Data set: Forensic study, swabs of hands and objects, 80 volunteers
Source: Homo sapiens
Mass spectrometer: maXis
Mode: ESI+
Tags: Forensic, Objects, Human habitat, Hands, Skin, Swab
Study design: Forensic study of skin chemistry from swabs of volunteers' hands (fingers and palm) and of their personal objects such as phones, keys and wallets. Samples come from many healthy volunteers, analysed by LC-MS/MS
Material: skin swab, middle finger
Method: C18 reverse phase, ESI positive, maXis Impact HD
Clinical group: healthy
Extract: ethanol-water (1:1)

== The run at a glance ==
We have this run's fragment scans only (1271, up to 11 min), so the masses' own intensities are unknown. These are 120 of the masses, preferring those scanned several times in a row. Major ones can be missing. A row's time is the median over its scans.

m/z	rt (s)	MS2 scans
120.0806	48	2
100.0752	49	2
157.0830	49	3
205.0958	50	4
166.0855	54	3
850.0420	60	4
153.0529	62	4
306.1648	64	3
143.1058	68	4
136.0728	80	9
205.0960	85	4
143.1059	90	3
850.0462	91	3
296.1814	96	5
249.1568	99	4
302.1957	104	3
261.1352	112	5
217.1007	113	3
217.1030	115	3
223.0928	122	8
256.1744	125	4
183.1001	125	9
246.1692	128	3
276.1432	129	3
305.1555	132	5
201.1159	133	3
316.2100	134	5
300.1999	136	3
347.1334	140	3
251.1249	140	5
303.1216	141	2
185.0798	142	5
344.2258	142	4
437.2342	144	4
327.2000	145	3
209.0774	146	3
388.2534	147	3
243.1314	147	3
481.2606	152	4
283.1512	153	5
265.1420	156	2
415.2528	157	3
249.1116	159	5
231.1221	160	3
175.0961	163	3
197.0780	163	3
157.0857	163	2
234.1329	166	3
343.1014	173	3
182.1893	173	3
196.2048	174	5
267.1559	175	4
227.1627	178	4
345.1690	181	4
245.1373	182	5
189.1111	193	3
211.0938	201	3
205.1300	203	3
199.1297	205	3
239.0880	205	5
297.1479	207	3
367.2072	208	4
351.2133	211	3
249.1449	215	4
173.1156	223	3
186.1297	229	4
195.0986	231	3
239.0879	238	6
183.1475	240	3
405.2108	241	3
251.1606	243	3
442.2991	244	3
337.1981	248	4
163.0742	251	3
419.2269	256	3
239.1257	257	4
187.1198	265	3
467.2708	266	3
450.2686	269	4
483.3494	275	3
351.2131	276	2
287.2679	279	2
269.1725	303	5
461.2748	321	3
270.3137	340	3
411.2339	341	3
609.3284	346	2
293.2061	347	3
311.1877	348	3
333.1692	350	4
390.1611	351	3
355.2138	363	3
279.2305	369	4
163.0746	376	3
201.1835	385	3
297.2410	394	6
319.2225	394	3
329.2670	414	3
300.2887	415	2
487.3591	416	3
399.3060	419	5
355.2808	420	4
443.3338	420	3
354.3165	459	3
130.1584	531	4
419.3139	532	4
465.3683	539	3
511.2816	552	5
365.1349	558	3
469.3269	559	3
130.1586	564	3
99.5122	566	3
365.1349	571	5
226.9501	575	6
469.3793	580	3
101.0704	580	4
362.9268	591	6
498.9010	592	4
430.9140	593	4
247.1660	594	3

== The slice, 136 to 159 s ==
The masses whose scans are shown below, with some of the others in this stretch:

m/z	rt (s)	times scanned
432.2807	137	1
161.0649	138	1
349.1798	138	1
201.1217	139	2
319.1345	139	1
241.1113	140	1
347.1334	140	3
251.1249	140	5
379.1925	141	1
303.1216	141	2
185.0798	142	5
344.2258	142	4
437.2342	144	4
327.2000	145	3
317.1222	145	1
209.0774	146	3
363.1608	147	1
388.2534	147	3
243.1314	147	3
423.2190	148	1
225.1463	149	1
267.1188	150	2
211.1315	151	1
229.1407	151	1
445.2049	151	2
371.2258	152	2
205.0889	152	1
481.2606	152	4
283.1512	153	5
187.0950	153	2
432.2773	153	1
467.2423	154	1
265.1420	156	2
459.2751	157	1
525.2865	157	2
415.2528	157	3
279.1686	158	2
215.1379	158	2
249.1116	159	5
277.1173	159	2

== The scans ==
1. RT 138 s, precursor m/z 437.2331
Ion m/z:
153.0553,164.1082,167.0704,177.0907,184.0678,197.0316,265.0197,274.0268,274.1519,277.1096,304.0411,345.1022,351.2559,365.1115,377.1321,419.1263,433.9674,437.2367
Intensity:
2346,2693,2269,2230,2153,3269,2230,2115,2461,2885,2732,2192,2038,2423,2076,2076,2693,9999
Ion formula probably C18H38NaO10+. This ion alone may not settle the call. Much of the strong signal is not assigned to this ion.

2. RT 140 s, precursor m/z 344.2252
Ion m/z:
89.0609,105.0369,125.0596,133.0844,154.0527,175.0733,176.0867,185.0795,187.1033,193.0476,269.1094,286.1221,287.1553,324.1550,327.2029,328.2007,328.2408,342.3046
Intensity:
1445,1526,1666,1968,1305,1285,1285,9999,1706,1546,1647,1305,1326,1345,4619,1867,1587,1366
Ion formula probably C14H34NO8+. The call may need more than this one scan. Much of the strong signal is not assigned to this ion.

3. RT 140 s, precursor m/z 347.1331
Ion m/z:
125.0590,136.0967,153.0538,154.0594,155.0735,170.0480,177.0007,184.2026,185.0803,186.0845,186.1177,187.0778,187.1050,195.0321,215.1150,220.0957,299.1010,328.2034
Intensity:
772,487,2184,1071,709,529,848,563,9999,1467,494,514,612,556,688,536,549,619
Ion C15H23O9+, likely [M+H]+ of C15H22O9; structure open. (p = 0.81).
Assigned peaks:
  125.0590 = C7H9O2+
  153.0538 = C8H9O3+
  185.0803 = C9H13O4+

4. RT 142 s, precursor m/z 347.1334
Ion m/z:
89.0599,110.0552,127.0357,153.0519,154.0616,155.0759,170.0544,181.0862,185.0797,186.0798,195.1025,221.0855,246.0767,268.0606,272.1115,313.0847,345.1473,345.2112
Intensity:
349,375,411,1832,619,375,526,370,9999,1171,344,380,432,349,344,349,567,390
Ion C15H23O9+, likely [M+H]+ of C15H22O9; structure open. (p = 0.91).
Assigned peaks:
  185.0797 = C9H13O4+

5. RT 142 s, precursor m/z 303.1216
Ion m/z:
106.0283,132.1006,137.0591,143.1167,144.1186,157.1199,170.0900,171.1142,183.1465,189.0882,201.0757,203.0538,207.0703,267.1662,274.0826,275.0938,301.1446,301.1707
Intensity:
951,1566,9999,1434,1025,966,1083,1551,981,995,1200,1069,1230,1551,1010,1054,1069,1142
Ion formula probably C17H19O5+. This scan alone may not settle the call.

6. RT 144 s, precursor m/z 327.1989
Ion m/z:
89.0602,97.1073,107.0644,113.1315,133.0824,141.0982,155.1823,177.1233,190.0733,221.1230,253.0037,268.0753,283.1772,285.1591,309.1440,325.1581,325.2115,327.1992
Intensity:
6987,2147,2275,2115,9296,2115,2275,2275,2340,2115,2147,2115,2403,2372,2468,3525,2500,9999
Ion formula probably C14H31O8+. Much of the strong signal is not assigned to this ion.

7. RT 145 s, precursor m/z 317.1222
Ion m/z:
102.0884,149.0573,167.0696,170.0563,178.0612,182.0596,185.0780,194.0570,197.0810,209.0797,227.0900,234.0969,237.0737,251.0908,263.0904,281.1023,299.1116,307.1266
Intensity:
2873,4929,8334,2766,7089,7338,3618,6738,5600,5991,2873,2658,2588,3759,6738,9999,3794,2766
Ion formula probably C14H21O8+. (p = 0.81).
Assigned peaks:
  167.0696 = C9H11O3+
  170.0563 = C8H10O4+•
  178.0612 = C10H10O3+•
  194.0570 = C10H10O4+•
  197.0810 = C10H13O4+
  209.0797 = C11H13O4+
  227.0900 = C11H15O5+
  237.0737 = C12H13O5+
  251.0908 = C13H15O5+
  263.0904 = C14H15O5+
  281.1023 = C14H17O6+
  299.1116 = C14H19O7+

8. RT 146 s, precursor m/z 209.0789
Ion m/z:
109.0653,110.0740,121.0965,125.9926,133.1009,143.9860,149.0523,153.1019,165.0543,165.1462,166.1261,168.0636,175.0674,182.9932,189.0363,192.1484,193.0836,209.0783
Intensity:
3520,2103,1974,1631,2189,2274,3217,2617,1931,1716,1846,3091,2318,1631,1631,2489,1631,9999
By mass alone: 133.1009 C10H13+, 121.0965 C4H13N2O2+, 109.0653 C7H9O+. No confident formula. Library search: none.

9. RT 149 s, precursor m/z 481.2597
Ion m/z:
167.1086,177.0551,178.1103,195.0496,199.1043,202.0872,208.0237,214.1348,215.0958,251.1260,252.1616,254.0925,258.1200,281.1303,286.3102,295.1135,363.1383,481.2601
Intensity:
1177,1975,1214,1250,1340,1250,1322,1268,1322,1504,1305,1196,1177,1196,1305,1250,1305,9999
Ion formula probably C20H42NaO11+. This ion alone may not settle the call. Much of the strong signal is not assigned to this ion.

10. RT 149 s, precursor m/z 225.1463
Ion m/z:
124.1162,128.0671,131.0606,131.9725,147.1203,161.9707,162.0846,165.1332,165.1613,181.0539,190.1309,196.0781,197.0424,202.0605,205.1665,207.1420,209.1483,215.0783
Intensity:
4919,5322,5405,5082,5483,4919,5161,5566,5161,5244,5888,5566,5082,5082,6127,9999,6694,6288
Ion formula probably C13H21O3+. This scan alone may not settle the call. Much of the strong signal is not assigned to this ion.

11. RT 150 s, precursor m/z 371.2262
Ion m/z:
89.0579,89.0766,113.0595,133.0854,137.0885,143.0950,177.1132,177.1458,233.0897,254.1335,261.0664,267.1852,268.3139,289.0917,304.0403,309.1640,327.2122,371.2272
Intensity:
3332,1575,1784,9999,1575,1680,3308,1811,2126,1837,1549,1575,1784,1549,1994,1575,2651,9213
Ion formula probably C16H35O9+. Much of the strong signal is not assigned to this ion.

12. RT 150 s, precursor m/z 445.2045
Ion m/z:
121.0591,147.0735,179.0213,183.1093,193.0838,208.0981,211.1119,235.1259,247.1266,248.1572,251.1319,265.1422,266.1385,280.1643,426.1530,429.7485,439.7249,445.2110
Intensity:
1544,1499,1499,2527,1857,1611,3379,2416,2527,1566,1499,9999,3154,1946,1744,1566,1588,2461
Ion formula probably C21H33O10+. This scan alone may not settle the call. Much of the strong signal is not assigned to this ion.

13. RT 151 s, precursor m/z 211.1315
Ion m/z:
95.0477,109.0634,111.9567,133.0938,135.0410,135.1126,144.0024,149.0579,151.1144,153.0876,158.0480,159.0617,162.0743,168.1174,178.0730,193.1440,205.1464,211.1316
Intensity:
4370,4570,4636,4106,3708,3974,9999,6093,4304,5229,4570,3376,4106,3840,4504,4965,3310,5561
Ion formula probably C12H19O3+. This scan alone may not settle the call. Much of the strong signal is not assigned to this ion.

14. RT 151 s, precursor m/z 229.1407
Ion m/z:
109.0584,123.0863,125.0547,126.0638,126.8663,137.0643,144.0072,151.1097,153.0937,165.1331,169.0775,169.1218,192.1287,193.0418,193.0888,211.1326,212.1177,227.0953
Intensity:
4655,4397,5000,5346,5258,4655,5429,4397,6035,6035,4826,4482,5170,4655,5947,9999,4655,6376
No confident formula. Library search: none.

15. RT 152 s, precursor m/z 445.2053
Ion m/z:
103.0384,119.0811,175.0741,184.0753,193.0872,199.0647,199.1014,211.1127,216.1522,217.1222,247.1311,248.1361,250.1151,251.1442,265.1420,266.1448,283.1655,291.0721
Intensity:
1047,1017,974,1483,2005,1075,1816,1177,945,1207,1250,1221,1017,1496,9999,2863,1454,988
Tentatively dihydrophaseic acid 4-O-glucoside, CC(C=CC1(O)C2(C)COC1(C)CC(OC1OC(CO)C(O)C(O)C1O)C2)=CC(=O)O or a related isomer (C21H32O10, [M+H]+).

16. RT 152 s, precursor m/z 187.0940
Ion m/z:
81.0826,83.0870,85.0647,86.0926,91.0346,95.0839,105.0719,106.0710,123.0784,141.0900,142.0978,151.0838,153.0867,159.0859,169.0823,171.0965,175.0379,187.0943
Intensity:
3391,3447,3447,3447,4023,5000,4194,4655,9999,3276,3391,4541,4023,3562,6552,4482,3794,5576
Mass differences fit H2O to 169.0823, CH2O2 + H2O to 123.0784. No confident formula. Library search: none.

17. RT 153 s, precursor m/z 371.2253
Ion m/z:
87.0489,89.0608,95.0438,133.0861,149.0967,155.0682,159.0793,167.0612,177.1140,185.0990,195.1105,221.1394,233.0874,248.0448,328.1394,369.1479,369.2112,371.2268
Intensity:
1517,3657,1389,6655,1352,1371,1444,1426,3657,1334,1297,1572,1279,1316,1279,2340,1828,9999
Composition C16H35O9+; not identified further. This scan alone may not settle the call. Much of the strong signal is not assigned to this ion.

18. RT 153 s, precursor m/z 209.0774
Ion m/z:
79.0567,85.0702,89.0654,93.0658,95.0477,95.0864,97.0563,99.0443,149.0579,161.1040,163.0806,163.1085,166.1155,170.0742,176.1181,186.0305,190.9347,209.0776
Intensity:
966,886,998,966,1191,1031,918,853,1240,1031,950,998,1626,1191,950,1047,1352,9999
Ion formula probably C9H14NaO4+. This ion alone may not settle the call.

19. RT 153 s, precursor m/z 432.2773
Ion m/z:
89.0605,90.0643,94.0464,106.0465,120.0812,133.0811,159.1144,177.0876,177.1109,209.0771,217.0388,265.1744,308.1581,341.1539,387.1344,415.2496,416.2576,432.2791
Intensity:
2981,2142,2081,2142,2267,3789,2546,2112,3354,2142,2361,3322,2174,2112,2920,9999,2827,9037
Ion formula probably C18H42NO10+. The call may need more than this one scan. Much of the strong signal is not assigned to this ion.

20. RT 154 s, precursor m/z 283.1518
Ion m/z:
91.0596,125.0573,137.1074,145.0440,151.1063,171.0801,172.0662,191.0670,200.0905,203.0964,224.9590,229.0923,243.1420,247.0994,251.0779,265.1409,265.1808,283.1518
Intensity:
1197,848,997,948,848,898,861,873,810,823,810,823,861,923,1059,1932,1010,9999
Ion formula probably C15H23O5+. This scan alone may not settle the call.

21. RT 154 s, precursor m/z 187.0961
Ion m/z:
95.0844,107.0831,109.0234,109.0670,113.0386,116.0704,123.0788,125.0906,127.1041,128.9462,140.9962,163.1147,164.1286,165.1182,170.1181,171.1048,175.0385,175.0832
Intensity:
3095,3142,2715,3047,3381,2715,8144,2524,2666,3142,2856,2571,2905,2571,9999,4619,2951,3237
Ion formula probably C9H15O4+. Much of the strong signal is not assigned to this ion.

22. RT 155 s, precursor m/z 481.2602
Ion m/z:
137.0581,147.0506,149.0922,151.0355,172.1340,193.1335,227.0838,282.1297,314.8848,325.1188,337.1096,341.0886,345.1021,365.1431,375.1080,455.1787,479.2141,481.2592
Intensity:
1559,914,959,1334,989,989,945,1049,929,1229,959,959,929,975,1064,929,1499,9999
Ion formula probably C20H42NaO11+. This ion alone may not settle the call.

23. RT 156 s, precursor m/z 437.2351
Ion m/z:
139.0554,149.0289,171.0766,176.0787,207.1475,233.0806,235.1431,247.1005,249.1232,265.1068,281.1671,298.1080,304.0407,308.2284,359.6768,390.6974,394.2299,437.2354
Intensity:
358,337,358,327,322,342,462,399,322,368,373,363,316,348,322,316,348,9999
Composition C18H38NaO10+; not identified further. This ion alone may not settle the call.

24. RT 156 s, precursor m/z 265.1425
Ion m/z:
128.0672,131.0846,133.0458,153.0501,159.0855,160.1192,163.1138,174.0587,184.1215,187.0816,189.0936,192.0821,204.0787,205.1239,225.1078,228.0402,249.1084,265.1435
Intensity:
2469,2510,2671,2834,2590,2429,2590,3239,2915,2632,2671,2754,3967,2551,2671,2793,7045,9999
Ion formula probably C15H21O4+. Much of the strong signal is not assigned to this ion.

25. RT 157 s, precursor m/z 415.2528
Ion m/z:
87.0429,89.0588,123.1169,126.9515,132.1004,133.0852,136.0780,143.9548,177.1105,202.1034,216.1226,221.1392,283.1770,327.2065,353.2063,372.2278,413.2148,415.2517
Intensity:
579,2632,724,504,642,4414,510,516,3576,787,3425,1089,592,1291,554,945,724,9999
Likely Nonaethylene glycol, OCCOCCOCCOCCOCCOCCOCCOCCOCCO (C18H38O10, [M+H]+). (p = 0.80). Likely class: Organooxygen compounds.
Assigned peaks:
  87.0429 = C4H7O2+
  89.0588 = C4H9O2+
  123.1169 = C9H15+
  133.0852 = C6H13O3+
  177.1105 = C8H17O4+
  221.1392 = C10H21O5+
  415.2517 = precursor
Chance of each structure for C18H38O10 [M+H]+:
  Nonaethylene glycol, OCCOCCOCCOCCOCCOCCOCCOCCOCCO (0.80)
  OCCOCCOCCOCC(COCCO)COCCOCCOCCO (0.08)
  COCOCOCCCOCOCCCOCOCCCOCCOCCO (0.04)
  other (0.08)

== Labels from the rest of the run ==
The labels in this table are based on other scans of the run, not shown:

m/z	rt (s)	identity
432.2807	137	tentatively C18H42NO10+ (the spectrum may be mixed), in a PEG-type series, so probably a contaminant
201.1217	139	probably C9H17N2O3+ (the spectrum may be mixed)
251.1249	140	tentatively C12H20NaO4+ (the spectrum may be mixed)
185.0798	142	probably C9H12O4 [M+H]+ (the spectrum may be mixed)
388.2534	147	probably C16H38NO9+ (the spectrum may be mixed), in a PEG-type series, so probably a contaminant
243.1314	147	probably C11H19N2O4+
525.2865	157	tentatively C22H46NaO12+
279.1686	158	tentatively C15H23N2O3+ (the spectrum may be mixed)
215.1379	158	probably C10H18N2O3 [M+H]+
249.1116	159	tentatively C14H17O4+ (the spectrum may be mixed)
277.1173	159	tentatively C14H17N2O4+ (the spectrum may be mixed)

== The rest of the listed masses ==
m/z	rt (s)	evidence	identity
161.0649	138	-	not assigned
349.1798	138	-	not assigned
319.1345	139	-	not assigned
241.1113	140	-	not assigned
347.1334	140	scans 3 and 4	probably C15H22O9 [M+H]+
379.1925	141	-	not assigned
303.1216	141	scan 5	tentatively C17H19O5+
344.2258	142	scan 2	tentatively C14H34NO8+ (the spectrum may be mixed), in a PEG-type series, so probably a contaminant
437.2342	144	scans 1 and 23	tentatively C18H38NaO10+ (the spectrum may be mixed)
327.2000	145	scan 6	tentatively C14H31O8+ (the spectrum may be mixed)
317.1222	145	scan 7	tentatively C14H21O8+
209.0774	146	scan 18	tentatively C9H14NaO4+
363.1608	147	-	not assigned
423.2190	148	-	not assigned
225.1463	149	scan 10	tentatively C13H21O3+ (the spectrum may be mixed)
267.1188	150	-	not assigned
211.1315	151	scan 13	tentatively C12H19O3+ (the spectrum may be mixed)
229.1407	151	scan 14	not assigned
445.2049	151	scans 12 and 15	tentatively dihydrophaseic acid 4-O-glucoside or an isomer, C21H32O10 [M+H]+
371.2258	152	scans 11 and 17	tentatively C16H35O9+ (the spectrum may be mixed)
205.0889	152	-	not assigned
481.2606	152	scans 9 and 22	tentatively C20H42NaO11+ (the spectrum may be mixed)
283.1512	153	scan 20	tentatively C15H23O5+
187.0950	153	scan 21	tentatively C9H15O4+ (the spectrum may be mixed)
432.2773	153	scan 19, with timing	probably [M+NH4]+ of the molecule that gives 415.2528 (likely Nonaethylene glycol), usually a lab contaminant
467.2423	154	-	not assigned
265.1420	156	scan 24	tentatively C15H21O4+ (the spectrum may be mixed)
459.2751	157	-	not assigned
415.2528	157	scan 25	likely Nonaethylene glycol, C18H38O10 [M+H]+, usually a lab contaminant

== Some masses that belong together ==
- At 157 s, 2 masses probably come from one molecule, likely Nonaethylene glycol (C18H38O10), usually a lab contaminant: 415.2528 [M+H]+ and 432.2773 [M+NH4]+.